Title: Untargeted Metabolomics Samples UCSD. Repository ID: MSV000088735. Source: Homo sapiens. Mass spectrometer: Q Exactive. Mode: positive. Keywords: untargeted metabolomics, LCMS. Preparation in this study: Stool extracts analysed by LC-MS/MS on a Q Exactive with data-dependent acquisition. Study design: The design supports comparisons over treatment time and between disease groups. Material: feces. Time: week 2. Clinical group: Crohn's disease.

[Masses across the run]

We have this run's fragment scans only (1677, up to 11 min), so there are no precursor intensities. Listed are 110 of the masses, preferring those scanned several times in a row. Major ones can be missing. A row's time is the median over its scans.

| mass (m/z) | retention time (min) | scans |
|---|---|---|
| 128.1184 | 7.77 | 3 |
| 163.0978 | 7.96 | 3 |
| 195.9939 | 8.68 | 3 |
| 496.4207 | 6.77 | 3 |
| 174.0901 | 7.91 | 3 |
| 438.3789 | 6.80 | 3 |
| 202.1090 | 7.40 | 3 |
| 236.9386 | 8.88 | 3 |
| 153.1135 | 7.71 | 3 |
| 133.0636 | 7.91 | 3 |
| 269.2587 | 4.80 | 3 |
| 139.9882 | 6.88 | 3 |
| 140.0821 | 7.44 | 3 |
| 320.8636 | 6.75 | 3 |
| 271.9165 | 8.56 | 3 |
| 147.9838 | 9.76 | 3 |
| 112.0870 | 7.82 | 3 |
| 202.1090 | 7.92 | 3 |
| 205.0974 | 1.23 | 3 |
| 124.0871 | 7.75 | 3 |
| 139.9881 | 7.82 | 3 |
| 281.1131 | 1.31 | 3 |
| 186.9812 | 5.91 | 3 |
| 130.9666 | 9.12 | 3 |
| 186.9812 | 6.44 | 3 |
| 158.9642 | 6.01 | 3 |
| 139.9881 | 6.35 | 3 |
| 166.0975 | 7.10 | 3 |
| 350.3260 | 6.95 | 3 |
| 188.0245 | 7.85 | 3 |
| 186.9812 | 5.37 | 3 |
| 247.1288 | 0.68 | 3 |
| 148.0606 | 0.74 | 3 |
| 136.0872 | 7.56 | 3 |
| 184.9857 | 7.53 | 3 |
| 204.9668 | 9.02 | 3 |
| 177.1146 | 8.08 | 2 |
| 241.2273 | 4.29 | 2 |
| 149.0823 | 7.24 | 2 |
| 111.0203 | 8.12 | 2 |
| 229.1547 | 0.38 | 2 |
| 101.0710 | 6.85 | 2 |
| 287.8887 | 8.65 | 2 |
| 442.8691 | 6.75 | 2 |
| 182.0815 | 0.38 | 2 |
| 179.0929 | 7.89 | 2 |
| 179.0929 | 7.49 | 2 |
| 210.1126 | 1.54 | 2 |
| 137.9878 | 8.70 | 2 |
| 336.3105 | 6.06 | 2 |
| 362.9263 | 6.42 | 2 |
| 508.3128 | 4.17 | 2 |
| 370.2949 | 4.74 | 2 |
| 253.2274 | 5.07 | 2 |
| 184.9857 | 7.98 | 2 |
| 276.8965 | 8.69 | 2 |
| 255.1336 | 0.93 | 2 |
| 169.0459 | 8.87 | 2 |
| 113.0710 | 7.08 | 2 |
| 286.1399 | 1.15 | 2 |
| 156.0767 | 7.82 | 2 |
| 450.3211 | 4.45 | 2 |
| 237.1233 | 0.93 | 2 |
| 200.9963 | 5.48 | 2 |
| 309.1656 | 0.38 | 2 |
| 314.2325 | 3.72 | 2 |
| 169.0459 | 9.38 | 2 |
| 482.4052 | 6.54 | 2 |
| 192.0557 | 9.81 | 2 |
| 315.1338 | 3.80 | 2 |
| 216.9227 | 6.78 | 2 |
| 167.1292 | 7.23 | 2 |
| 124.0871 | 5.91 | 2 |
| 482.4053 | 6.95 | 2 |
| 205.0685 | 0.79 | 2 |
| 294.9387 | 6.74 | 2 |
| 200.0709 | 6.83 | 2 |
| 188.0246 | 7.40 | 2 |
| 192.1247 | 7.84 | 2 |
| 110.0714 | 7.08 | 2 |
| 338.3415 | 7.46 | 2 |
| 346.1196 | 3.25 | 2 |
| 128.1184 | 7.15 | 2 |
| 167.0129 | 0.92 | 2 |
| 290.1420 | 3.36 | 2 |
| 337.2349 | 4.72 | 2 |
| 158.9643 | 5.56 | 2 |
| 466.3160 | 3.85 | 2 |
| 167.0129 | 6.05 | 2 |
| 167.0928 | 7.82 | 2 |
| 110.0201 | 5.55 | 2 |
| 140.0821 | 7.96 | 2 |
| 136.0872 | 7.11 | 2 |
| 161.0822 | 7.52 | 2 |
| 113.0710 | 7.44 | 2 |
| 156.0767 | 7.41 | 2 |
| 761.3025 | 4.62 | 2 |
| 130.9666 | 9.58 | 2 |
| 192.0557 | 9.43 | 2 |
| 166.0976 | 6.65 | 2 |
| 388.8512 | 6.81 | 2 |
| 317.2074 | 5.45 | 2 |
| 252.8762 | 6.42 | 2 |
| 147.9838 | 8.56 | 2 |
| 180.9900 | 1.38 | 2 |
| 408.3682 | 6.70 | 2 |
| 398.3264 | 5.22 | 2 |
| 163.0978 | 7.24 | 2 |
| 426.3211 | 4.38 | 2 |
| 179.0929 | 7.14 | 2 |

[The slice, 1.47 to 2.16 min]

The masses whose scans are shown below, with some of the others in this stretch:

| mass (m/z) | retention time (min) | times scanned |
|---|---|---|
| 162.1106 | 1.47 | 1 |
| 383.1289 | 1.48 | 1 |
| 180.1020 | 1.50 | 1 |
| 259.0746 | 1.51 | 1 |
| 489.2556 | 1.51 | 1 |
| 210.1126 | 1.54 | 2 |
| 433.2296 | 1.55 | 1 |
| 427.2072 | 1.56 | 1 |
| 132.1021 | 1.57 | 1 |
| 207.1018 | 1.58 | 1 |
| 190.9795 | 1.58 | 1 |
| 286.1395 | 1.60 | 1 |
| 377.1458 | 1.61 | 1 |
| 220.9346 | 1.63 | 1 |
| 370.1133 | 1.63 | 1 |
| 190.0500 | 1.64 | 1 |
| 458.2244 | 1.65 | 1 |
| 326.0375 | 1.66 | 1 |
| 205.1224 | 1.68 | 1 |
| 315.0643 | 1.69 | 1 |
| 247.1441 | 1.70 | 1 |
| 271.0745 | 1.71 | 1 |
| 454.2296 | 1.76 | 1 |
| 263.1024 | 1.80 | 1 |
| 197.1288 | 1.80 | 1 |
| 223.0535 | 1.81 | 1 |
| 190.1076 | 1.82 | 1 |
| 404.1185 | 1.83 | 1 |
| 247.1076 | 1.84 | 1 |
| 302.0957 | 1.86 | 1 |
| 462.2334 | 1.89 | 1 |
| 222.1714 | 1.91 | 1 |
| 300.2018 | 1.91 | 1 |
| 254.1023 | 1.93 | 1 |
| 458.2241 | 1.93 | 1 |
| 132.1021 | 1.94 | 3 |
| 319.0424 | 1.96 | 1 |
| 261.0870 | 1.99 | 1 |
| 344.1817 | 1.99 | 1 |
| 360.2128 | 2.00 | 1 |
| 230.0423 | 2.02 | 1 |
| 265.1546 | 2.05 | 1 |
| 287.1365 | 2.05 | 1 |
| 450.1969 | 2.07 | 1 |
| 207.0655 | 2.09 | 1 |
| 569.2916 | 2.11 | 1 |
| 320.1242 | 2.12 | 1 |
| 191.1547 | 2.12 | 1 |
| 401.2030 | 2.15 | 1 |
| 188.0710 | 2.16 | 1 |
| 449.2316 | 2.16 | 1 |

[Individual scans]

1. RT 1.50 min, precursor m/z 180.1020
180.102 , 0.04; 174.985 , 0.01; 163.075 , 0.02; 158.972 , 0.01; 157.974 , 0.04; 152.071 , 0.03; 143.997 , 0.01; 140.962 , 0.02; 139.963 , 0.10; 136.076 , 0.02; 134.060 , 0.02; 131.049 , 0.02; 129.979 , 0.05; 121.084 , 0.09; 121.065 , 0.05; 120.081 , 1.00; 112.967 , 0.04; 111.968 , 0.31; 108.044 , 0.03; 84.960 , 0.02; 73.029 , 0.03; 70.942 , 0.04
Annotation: Methyl l-phenylalaninate, COC(=O)C(N)Cc1ccccc1; C10H13NO2, [M+H]+. No standard was run. Confidence 0.99.
Structure candidates for C10H13NO2 [M+H]+, most likely first:
  Methyl l-phenylalaninate, COC(=O)C(N)Cc1ccccc1 (99%)
  other (1%)
Fragment ions:
  120.081 C8H10N+ phenylalanine immonium
  121.065 C8H9O+
  180.102 C10H14NO2+ (precursor)

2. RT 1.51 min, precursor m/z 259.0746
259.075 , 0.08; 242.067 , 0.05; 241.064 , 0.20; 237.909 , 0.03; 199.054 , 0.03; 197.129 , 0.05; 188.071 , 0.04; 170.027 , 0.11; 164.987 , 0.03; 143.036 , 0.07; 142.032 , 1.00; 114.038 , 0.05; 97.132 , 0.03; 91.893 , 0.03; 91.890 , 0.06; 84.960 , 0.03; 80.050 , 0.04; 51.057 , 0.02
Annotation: Likely formula C10H14N2O4S ([M+H]+, ion C10H15N2O4S+). Confidence 0.95.
Fragment ions:
  114.038 C5H8NS+
  142.032 C6H8NOS+
  170.027 C7H8NO2S+
  241.064 C10H13N2O3S+
  259.075 C10H15N2O4S+ (precursor)

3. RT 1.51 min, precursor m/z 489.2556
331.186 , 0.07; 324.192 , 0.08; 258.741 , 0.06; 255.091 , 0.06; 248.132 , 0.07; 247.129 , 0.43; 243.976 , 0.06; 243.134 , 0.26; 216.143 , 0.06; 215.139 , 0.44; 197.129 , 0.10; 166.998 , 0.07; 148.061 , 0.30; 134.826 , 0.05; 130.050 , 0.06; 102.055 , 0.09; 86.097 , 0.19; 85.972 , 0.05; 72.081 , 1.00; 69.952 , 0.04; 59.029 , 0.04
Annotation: Likely formula C21H36N4O9 ([M+H]+, ion C21H37N4O9+). Confidence 0.97.
Structure candidates for C21H36N4O9 [M+H]+, most likely first:
  CC(C)CC(NC(=O)C(N)CCC(=O)O)C(=O)NC(C(=O)NC(CCC(=O)O)C(=O)O)C(C)C (in silico) (6%)
  CCC(C)C(NC(=O)C(N)CCC(=O)O)C(=O)NC(C(=O)NC(CCC(=O)O)C(=O)O)C(C)C (in silico) (4%)
  other (90%)
Fragment ions:
  72.081 C4H10N+
  86.097 C5H12N+
  102.055 C4H8NO2+
  130.050 C5H8NO3+
  148.061 C5H10NO4+
  197.129 C10H17N2O2+
  215.139 C10H19N2O3+
  243.134 C11H19N2O4+
  247.129 C10H19N2O5+
  255.091 C18H11N2+
  324.192 C16H26N3O4+
  331.186 C15H27N2O6+

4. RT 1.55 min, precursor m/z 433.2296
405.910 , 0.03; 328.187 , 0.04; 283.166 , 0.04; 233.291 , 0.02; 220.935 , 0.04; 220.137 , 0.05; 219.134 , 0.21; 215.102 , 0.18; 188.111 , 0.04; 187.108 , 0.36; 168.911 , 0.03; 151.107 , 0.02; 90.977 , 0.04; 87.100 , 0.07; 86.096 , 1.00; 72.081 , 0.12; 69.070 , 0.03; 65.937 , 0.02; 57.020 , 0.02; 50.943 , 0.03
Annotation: Likely formula C18H32N4O8 ([M+H]+, ion C18H33N4O8+). Confidence 0.97. Likely class: Polypeptides.
Structure candidates for C18H32N4O8 [M+H]+, most likely first:
  CCC(C)C(NC(=O)C(NC(=O)C(N)CC(=O)O)C(C)C)C(=O)NC(CO)C(=O)O (in silico) (6%)
  CC(C)CC(NC(=O)C(NC(=O)C(N)CC(=O)O)C(C)C)C(=O)NC(CO)C(=O)O (in silico) (4%)
  other (90%)
Fragment ions:
  72.081 C4H10N+
  86.096 C5H12N+
  187.108 C8H15N2O3+
  215.102 C9H15N2O4+
  219.134 C9H19N2O4+
  283.166 C14H23N2O4+
  328.187 C15H26N3O5+

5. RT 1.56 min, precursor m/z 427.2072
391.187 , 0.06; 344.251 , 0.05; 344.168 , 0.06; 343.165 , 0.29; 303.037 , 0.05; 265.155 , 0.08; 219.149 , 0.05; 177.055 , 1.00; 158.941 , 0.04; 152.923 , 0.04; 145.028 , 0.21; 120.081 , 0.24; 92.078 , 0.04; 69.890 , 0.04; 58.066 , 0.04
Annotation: Likely formula C20H30N2O8 ([M+H]+, ion C20H31N2O8+). Confidence 0.93.
Structure candidates for C20H30N2O8 [M+H]+, most likely first:
  COc1cc(C=CC(=O)NCCCCNCC(=O)C(O)C(O)C(O)CO)ccc1O (in silico) (22%)
  other (78%)
Fragment ions:
  120.081 C8H10N+
  145.028 C9H5O2+
  177.055 C10H9O3+
  219.149 C13H19N2O+
  265.155 C14H21N2O3+
  343.165 C19H23N2O4+
  391.187 C20H27N2O6+

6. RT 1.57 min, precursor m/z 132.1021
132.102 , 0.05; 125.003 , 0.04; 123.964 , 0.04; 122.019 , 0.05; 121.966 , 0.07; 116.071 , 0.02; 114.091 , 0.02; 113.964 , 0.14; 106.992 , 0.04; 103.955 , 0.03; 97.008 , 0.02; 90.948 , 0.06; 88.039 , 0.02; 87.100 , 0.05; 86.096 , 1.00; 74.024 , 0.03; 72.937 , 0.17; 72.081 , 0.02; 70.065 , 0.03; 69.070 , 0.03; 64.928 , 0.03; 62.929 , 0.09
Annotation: Likely formula C6H13NO2 ([M+H]+, ion C6H14NO2+). Confidence 0.99.
Structure candidates for C6H13NO2 [M+H]+, most likely first:
  Leucine, CC(C)CC(N)C(=O)O (11%)
  Isoleucine, CCC(C)C(N)C(=O)O (11%)
  Norleucine, CCCCC(N)C(=O)O (3%)
  other (75%)
Fragment ions:
  86.096 C5H12N+
  132.102 C6H14NO2+ (precursor)

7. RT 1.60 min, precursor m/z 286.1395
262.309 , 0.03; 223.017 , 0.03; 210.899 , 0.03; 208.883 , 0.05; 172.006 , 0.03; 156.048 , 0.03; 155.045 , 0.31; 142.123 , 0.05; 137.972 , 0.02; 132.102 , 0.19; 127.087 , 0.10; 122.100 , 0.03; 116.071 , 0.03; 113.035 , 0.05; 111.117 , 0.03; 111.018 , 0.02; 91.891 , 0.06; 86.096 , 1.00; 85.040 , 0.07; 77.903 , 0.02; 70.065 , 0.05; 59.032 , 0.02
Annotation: Likely formula C12H19N3O5 ([M+H]+, ion C12H20N3O5+). Confidence 0.90.
Structure candidates for C12H19N3O5 [M+H]+, most likely first:
  CC(C)CC(NC(=O)CCC1NC(=O)NC1=O)C(=O)O (26%)
  other (74%)
Fragment ions:
  70.065 C4H8N+
  85.040 C3H5N2O+
  86.096 C5H12N+
  113.035 C4H5N2O2+
  127.087 C6H11N2O+
  132.102 C6H14NO2+
  142.123 C8H16NO+
  155.045 C6H7N2O3+

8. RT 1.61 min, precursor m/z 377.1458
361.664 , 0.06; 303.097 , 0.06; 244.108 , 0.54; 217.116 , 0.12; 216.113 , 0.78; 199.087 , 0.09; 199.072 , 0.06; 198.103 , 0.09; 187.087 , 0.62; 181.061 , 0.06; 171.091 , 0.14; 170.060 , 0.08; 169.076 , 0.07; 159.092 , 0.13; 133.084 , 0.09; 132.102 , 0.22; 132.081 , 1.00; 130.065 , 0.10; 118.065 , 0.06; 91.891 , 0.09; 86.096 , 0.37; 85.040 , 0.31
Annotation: [M+H]+ of C17H20N4O6; a weak lead is NCC(=O)NC(Cc1c[nH]c2ccccc12)C(=O)NC(CC(=O)O)C(=O)O or something close to it. Confidence 0.66.
Fragment ions:
  85.040 C3H5N2O+
  86.096 C5H12N+
  118.065 C8H8N+
  130.065 C9H8N+
  132.081 C9H10N+
  132.102 C6H14NO2+
  159.092 C10H11N2+
  169.076 C11H9N2+
  170.060 C11H8NO+
  171.091 C11H11N2+
  181.061 C8H9N2O3+
  187.087 C11H11N2O+
  198.103 C12H12N3+
  199.072 C8H11N2O4+
  199.087 C12H11N2O+
  216.113 C12H14N3O+
  244.108 C13H14N3O2+
  303.097 C15H15N2O5+

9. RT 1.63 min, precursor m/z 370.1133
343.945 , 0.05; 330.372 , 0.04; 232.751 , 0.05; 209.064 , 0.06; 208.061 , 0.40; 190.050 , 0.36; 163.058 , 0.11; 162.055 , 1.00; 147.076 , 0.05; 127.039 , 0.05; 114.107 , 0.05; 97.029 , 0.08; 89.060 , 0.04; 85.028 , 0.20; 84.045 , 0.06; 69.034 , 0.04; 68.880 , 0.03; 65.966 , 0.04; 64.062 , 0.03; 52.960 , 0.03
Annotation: Likely formula C16H19NO9 ([M+H]+, ion C16H20NO9+). Confidence 0.97.
Structure candidates for C16H19NO9 [M+H]+, most likely first:
  7-hydroxy-2-oxindole-3-acetic acid beta-glucoside, O=C(O)CC1C(=O)Nc2c(OC3OC(CO)C(O)C(O)C3O)cccc21 (14%)
  other (86%)
Fragment ions:
  84.045 C4H6NO+
  85.028 C4H5O2+
  89.060 C4H9O2+
  97.029 C5H5O2+
  127.039 C6H7O3+
  162.055 C9H8NO2+
  190.050 C10H8NO3+
  208.061 C10H10NO4+

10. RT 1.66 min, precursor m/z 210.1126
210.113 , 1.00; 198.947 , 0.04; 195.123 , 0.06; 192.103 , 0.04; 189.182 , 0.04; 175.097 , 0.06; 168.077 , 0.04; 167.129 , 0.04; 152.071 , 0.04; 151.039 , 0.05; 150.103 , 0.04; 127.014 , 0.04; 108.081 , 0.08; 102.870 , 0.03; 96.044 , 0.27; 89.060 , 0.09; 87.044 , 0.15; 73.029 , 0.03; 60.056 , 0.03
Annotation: Likely formula C11H15NO3 ([M+H]+, ion C11H16NO3+). Confidence 0.90.
Fragment ions:
  73.029 C3H5O2+
  87.044 C4H7O2+
  96.044 C5H6NO+
  108.081 C7H10N+
  151.039 C8H7O3+
  152.071 C8H10NO2+
  192.103 C11H14NO2+
  210.113 C11H16NO3+ (precursor)

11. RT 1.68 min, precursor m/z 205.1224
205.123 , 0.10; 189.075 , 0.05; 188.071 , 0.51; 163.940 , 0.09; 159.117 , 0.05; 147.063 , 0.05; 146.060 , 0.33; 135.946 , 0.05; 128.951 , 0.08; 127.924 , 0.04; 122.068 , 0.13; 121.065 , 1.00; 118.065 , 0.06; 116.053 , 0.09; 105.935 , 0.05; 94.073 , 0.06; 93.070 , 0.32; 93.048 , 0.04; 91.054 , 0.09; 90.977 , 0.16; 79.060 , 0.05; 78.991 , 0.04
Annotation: The ion is C13H17O2+. A better scan would help confirm this. Confidence 0.98.
Fragment ions:
  91.054 C7H7+
  93.070 C7H9+
  121.065 C8H9O+
  159.117 C12H15+
  205.123 C13H17O2+ (precursor)

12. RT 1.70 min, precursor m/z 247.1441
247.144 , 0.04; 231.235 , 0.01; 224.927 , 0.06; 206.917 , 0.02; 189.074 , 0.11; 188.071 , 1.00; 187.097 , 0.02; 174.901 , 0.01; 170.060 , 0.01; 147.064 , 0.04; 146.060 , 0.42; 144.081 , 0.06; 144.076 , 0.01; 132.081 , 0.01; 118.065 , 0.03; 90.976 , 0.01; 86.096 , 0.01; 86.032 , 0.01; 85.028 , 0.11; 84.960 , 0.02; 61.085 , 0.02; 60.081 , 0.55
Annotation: C14H18N2O2, seen as [M+H]+. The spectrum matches Hypaphorine, C[N+](C)(C)C(Cc1c[nH]c2ccccc12)C(=O)[O-] (MSI level 2).
Fragment ions:
  60.081 C3H10N+ protonated trimethylamine
  118.065 C8H8N+
  144.081 C10H10N+
  146.060 C9H8NO+
  170.060 C11H8NO+
  188.071 C11H10NO2+
  247.144 C14H19N2O2+ (precursor)

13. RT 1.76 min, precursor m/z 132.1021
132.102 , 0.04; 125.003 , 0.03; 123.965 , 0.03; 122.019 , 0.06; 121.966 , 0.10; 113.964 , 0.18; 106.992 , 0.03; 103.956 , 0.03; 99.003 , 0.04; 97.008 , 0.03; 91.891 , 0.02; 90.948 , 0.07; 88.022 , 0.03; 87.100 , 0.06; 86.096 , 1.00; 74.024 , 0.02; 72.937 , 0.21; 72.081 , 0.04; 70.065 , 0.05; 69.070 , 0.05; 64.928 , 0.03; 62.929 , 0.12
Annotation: Likely formula C6H13NO2 ([M+H]+, ion C6H14NO2+). Confidence 0.98.
Structure candidates for C6H13NO2 [M+H]+, most likely first:
  Leucine, CC(C)CC(N)C(=O)O (11%)
  Isoleucine, CCC(C)C(N)C(=O)O (11%)
  Norleucine, CCCCC(N)C(=O)O (3%)
  other (75%)
Fragment ions:
  69.070 C5H9+
  70.065 C4H8N+
  86.096 C5H12N+
  132.102 C6H14NO2+ (precursor)

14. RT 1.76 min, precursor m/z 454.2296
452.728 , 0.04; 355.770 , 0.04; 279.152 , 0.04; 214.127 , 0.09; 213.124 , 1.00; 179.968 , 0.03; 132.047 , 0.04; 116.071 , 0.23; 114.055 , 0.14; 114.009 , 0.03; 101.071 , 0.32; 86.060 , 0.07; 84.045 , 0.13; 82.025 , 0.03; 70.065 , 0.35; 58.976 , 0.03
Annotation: Likely formula C20H31N5O7 ([M+H]+, ion C20H32N5O7+). Confidence 0.97.
Structure candidates for C20H31N5O7 [M+H]+, most likely first:
  CC(=O)NC(C)C(=O)NC(CCC(N)=O)C(=O)N1CCCC1C(=O)N1CCCC1C(=O)O (in silico) (22%)
  other (78%)
Fragment ions:
  70.065 C4H8N+
  84.045 C4H6NO+
  86.060 C4H8NO+
  101.071 C4H9N2O+
  114.055 C5H8NO2+
  116.071 C5H10NO2+
  213.124 C10H17N2O3+

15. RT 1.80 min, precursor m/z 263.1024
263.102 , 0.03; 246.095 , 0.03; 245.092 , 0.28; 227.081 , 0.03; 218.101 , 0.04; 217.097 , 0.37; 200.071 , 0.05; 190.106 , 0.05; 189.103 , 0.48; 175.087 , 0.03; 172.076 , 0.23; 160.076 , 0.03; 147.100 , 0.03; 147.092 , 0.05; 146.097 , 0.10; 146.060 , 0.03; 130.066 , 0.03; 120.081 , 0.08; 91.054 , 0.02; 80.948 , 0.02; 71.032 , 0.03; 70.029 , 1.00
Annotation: Likely formula C13H14N2O4 ([M+H]+, ion C13H15N2O4+). Confidence 0.97.
Structure candidates for C13H14N2O4 [M+H]+, most likely first:
  O=C(O)CC1NC(=O)C(Cc2ccccc2)NC1=O (24%)
  2-(3-amino-2,5-dioxopyrrolidin-1-yl)-3-phenylpropanoic acid, NC1CC(=O)N(C(Cc2ccccc2)C(=O)O)C1=O (4%)
  6-amino-3-benzyl-1,4-oxazocane-2,5,8-trione, NC1CC(=O)OC(=O)C(Cc2ccccc2)NC1=O (4%)
  5-benzyl-1-methyl-3,6-dioxopiperazine-2-carboxylic acid, CN1C(=O)C(Cc2ccccc2)NC(=O)C1C(=O)O (4%)
  other (64%)
Fragment ions:
  70.029 C3H4NO+
  120.081 C8H10N+
  146.097 C10H12N+
  147.092 C9H11N2+
  172.076 C11H10NO+
  189.103 C11H13N2O+
  200.071 C12H10NO2+
  217.097 C12H13N2O2+
  245.092 C13H13N2O3+
  263.102 C13H15N2O4+ (precursor)

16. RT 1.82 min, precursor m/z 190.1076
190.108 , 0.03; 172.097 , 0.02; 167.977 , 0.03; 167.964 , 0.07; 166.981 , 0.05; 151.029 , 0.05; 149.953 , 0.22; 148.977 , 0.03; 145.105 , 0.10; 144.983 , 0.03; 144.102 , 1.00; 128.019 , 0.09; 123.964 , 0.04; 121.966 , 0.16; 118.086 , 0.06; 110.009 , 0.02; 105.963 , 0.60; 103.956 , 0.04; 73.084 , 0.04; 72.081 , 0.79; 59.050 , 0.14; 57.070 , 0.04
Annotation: The ion is C8H16NO4+. Confidence 1.00.
Fragment ions:
  59.050 C3H7O+
  72.081 C4H10N+
  118.086 C5H12NO2+
  144.102 C7H14NO2+
  190.108 C8H16NO4+ (precursor)

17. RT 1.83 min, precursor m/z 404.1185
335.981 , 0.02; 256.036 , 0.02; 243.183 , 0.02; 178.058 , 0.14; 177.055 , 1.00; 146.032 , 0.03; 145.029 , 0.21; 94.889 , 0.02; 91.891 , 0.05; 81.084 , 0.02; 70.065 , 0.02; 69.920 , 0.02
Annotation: [M+NH4]+ of C16H18O11, probably O-Feruloylgalactaric acid, COc1cc(C=CC(=O)OC(C(=O)O)C(O)C(O)C(O)C(=O)O)ccc1O. Confidence 0.81.
Structure candidates for C16H18O11 [M+NH4]+, most likely first:
  O-Feruloylgalactaric acid, COc1cc(C=CC(=O)OC(C(=O)O)C(O)C(O)C(O)C(=O)O)ccc1O (81%)
  other (19%)
Fragment ions:
  145.029 C9H5O2+
  177.055 C10H9O3+ feruloyl acylium

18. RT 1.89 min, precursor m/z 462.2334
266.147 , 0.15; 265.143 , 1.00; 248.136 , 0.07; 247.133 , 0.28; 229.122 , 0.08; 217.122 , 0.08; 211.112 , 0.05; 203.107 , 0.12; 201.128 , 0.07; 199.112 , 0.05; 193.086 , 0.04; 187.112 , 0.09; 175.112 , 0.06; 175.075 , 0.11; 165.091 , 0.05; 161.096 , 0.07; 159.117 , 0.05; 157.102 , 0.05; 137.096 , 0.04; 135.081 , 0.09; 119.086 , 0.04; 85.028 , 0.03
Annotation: Likely formula C21H32O10 ([M+NH4]+, ion C21H36NO10+). Confidence 0.99.
Structure candidates for C21H32O10 [M+NH4]+, most likely first:
  dihydrophaseic acid 4-O-glucoside, CC(C=CC1(O)C2(C)COC1(C)CC(OC1OC(CO)C(O)C(O)C1O)C2)=CC(=O)O (28%)
  CC1C2(OC3OC(CO)C(O)C(O)C3O)CC34CC(=O)OC3(CC(O)C4C)C1(C)CO2 (5%)
  other (67%)
Fragment ions:
  135.081 C9H11O+
  157.102 C12H13+
  159.117 C12H15+
  161.096 C11H13O+
  165.091 C10H13O2+
  175.075 C11H11O2+
  175.112 C12H15O+
  187.112 C13H15O+
  199.112 C14H15O+
  201.128 C14H17O+
  203.107 C13H15O2+
  211.112 C15H15O+
  217.122 C14H17O2+
  229.122 C15H17O2+
  247.133 C15H19O3+
  265.143 C15H21O4+

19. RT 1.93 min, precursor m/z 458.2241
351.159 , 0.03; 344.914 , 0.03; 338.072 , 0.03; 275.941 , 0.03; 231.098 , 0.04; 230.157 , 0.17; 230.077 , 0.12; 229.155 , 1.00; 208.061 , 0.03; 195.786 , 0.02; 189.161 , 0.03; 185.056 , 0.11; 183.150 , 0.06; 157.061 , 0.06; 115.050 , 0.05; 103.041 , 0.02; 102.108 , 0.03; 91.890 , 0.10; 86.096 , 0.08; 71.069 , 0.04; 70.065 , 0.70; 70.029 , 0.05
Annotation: Tentative composition C19H32N5O8+. Confidence 0.51.
Fragment ions:
  70.029 C3H4NO+
  70.065 C4H8N+
  86.096 C5H12N+
  115.050 C4H7N2O2+
  157.061 C6H9N2O3+
  183.150 C10H19N2O+
  185.056 C7H9N2O4+
  229.155 C11H21N2O3+
  230.077 C8H12N3O5+

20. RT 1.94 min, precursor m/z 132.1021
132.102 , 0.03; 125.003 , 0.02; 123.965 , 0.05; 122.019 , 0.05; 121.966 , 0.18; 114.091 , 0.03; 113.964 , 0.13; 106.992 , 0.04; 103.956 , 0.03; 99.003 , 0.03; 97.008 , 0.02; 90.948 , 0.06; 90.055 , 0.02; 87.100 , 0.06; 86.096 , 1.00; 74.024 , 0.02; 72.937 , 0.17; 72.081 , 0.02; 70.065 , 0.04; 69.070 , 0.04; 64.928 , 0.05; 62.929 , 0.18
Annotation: Likely formula C6H13NO2 ([M+H]+, ion C6H14NO2+). Confidence 0.99.
Structure candidates for C6H13NO2 [M+H]+, most likely first:
  Leucine, CC(C)CC(N)C(=O)O (11%)
  Isoleucine, CCC(C)C(N)C(=O)O (11%)
  Norleucine, CCCCC(N)C(=O)O (3%)
  other (75%)
Fragment ions:
  69.070 C5H9+
  86.096 C5H12N+
  132.102 C6H14NO2+ (precursor)

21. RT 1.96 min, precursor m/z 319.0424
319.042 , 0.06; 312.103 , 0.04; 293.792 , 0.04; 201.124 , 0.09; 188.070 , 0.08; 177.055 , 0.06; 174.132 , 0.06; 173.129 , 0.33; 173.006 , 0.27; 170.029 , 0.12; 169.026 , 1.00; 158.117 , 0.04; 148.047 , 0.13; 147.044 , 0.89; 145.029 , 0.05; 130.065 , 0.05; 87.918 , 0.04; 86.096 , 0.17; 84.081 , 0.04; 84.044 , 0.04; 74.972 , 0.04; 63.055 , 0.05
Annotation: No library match. Formula: undetermined. Low-mass fragments fit 86.096 C5H12N+.

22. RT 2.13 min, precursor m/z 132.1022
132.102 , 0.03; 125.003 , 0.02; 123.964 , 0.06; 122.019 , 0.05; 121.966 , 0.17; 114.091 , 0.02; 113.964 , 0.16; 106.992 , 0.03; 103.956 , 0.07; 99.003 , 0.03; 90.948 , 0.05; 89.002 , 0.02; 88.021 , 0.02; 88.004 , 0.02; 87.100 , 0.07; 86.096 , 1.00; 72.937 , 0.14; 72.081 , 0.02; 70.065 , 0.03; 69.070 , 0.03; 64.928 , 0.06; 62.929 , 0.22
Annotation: Likely formula C6H13NO2 ([M+H]+, ion C6H14NO2+). Confidence 0.96. Likely class: Carboxylic acids and derivatives.
Structure candidates for C6H13NO2 [M+H]+, most likely first:
  Leucine, CC(C)CC(N)C(=O)O (39%)
  Isoleucine, CCC(C)C(N)C(=O)O (13%)
  other (48%)
Fragment ions:
  86.096 C5H12N+
  132.102 C6H14NO2+ (precursor)

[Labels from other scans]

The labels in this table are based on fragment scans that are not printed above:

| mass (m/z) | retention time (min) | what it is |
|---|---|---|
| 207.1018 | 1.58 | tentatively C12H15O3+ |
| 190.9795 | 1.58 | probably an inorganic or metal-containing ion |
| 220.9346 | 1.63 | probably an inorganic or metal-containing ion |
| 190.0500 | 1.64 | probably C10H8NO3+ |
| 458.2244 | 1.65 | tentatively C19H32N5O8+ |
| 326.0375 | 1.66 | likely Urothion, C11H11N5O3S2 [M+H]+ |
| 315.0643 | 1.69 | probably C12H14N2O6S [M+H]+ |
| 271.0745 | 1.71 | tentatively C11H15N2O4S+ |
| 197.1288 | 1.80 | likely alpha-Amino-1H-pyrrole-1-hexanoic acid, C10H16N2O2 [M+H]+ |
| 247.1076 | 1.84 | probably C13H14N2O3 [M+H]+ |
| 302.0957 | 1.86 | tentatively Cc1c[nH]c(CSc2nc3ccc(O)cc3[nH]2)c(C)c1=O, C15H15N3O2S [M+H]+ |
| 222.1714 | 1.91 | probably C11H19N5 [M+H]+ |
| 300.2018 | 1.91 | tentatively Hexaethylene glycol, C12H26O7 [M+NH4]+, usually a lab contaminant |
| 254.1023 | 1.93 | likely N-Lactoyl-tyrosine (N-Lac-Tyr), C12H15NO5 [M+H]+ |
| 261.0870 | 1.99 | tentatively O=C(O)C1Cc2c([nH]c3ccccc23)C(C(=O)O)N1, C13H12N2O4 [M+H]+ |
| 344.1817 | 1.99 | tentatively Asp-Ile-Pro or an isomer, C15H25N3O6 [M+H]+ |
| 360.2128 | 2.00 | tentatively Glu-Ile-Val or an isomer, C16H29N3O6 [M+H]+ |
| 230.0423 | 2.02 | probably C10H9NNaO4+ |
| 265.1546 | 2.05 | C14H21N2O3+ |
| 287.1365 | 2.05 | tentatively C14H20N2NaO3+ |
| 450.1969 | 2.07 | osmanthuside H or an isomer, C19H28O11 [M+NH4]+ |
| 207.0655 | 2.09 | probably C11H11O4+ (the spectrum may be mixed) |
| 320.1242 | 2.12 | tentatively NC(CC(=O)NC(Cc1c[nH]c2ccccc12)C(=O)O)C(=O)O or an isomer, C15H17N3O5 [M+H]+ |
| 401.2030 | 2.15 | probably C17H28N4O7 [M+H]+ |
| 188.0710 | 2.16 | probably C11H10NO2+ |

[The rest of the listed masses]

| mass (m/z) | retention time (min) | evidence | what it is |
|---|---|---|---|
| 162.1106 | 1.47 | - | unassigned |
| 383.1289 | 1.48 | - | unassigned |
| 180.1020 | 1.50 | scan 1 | Methyl l-phenylalaninate, C10H13NO2 [M+H]+ |
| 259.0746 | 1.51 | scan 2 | probably C10H14N2O4S [M+H]+ |
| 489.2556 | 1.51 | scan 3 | probably C21H36N4O9 [M+H]+ |
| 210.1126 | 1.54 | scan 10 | probably C11H15NO3 [M+H]+ |
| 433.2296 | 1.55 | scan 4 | probably C18H32N4O8 [M+H]+ |
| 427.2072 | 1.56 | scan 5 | probably C20H30N2O8 [M+H]+ |
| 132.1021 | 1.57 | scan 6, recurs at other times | probably C6H13NO2 [M+H]+ (perhaps background, or a peak's tail) |
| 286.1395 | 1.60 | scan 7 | probably C12H19N3O5 [M+H]+ |
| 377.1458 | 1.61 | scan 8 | tentatively NCC(=O)NC(Cc1c[nH]c2ccccc12)C(=O)NC(CC(=O)O)C(=O)O or an isomer, C17H20N4O6 [M+H]+ |
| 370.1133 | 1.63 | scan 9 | probably C16H19NO9 [M+H]+ |
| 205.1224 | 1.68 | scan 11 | probably C13H17O2+ |
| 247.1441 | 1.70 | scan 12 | putatively Hypaphorine, C14H18N2O2 [M+H]+ |
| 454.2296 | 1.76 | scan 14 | probably C20H31N5O7 [M+H]+ |
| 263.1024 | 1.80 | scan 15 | probably C13H14N2O4 [M+H]+ |
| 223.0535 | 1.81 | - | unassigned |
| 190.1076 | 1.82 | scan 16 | C8H16NO4+ |
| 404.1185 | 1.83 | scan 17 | likely O-Feruloylgalactaric acid, C16H18O11 [M+NH4]+ |
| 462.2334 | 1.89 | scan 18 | probably C21H32O10 [M+NH4]+ |
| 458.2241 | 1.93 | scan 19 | tentatively C19H32N5O8+ |
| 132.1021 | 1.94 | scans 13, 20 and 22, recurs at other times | probably C6H13NO2 [M+H]+ (perhaps background, or a peak's tail) |
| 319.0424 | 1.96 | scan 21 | unassigned |
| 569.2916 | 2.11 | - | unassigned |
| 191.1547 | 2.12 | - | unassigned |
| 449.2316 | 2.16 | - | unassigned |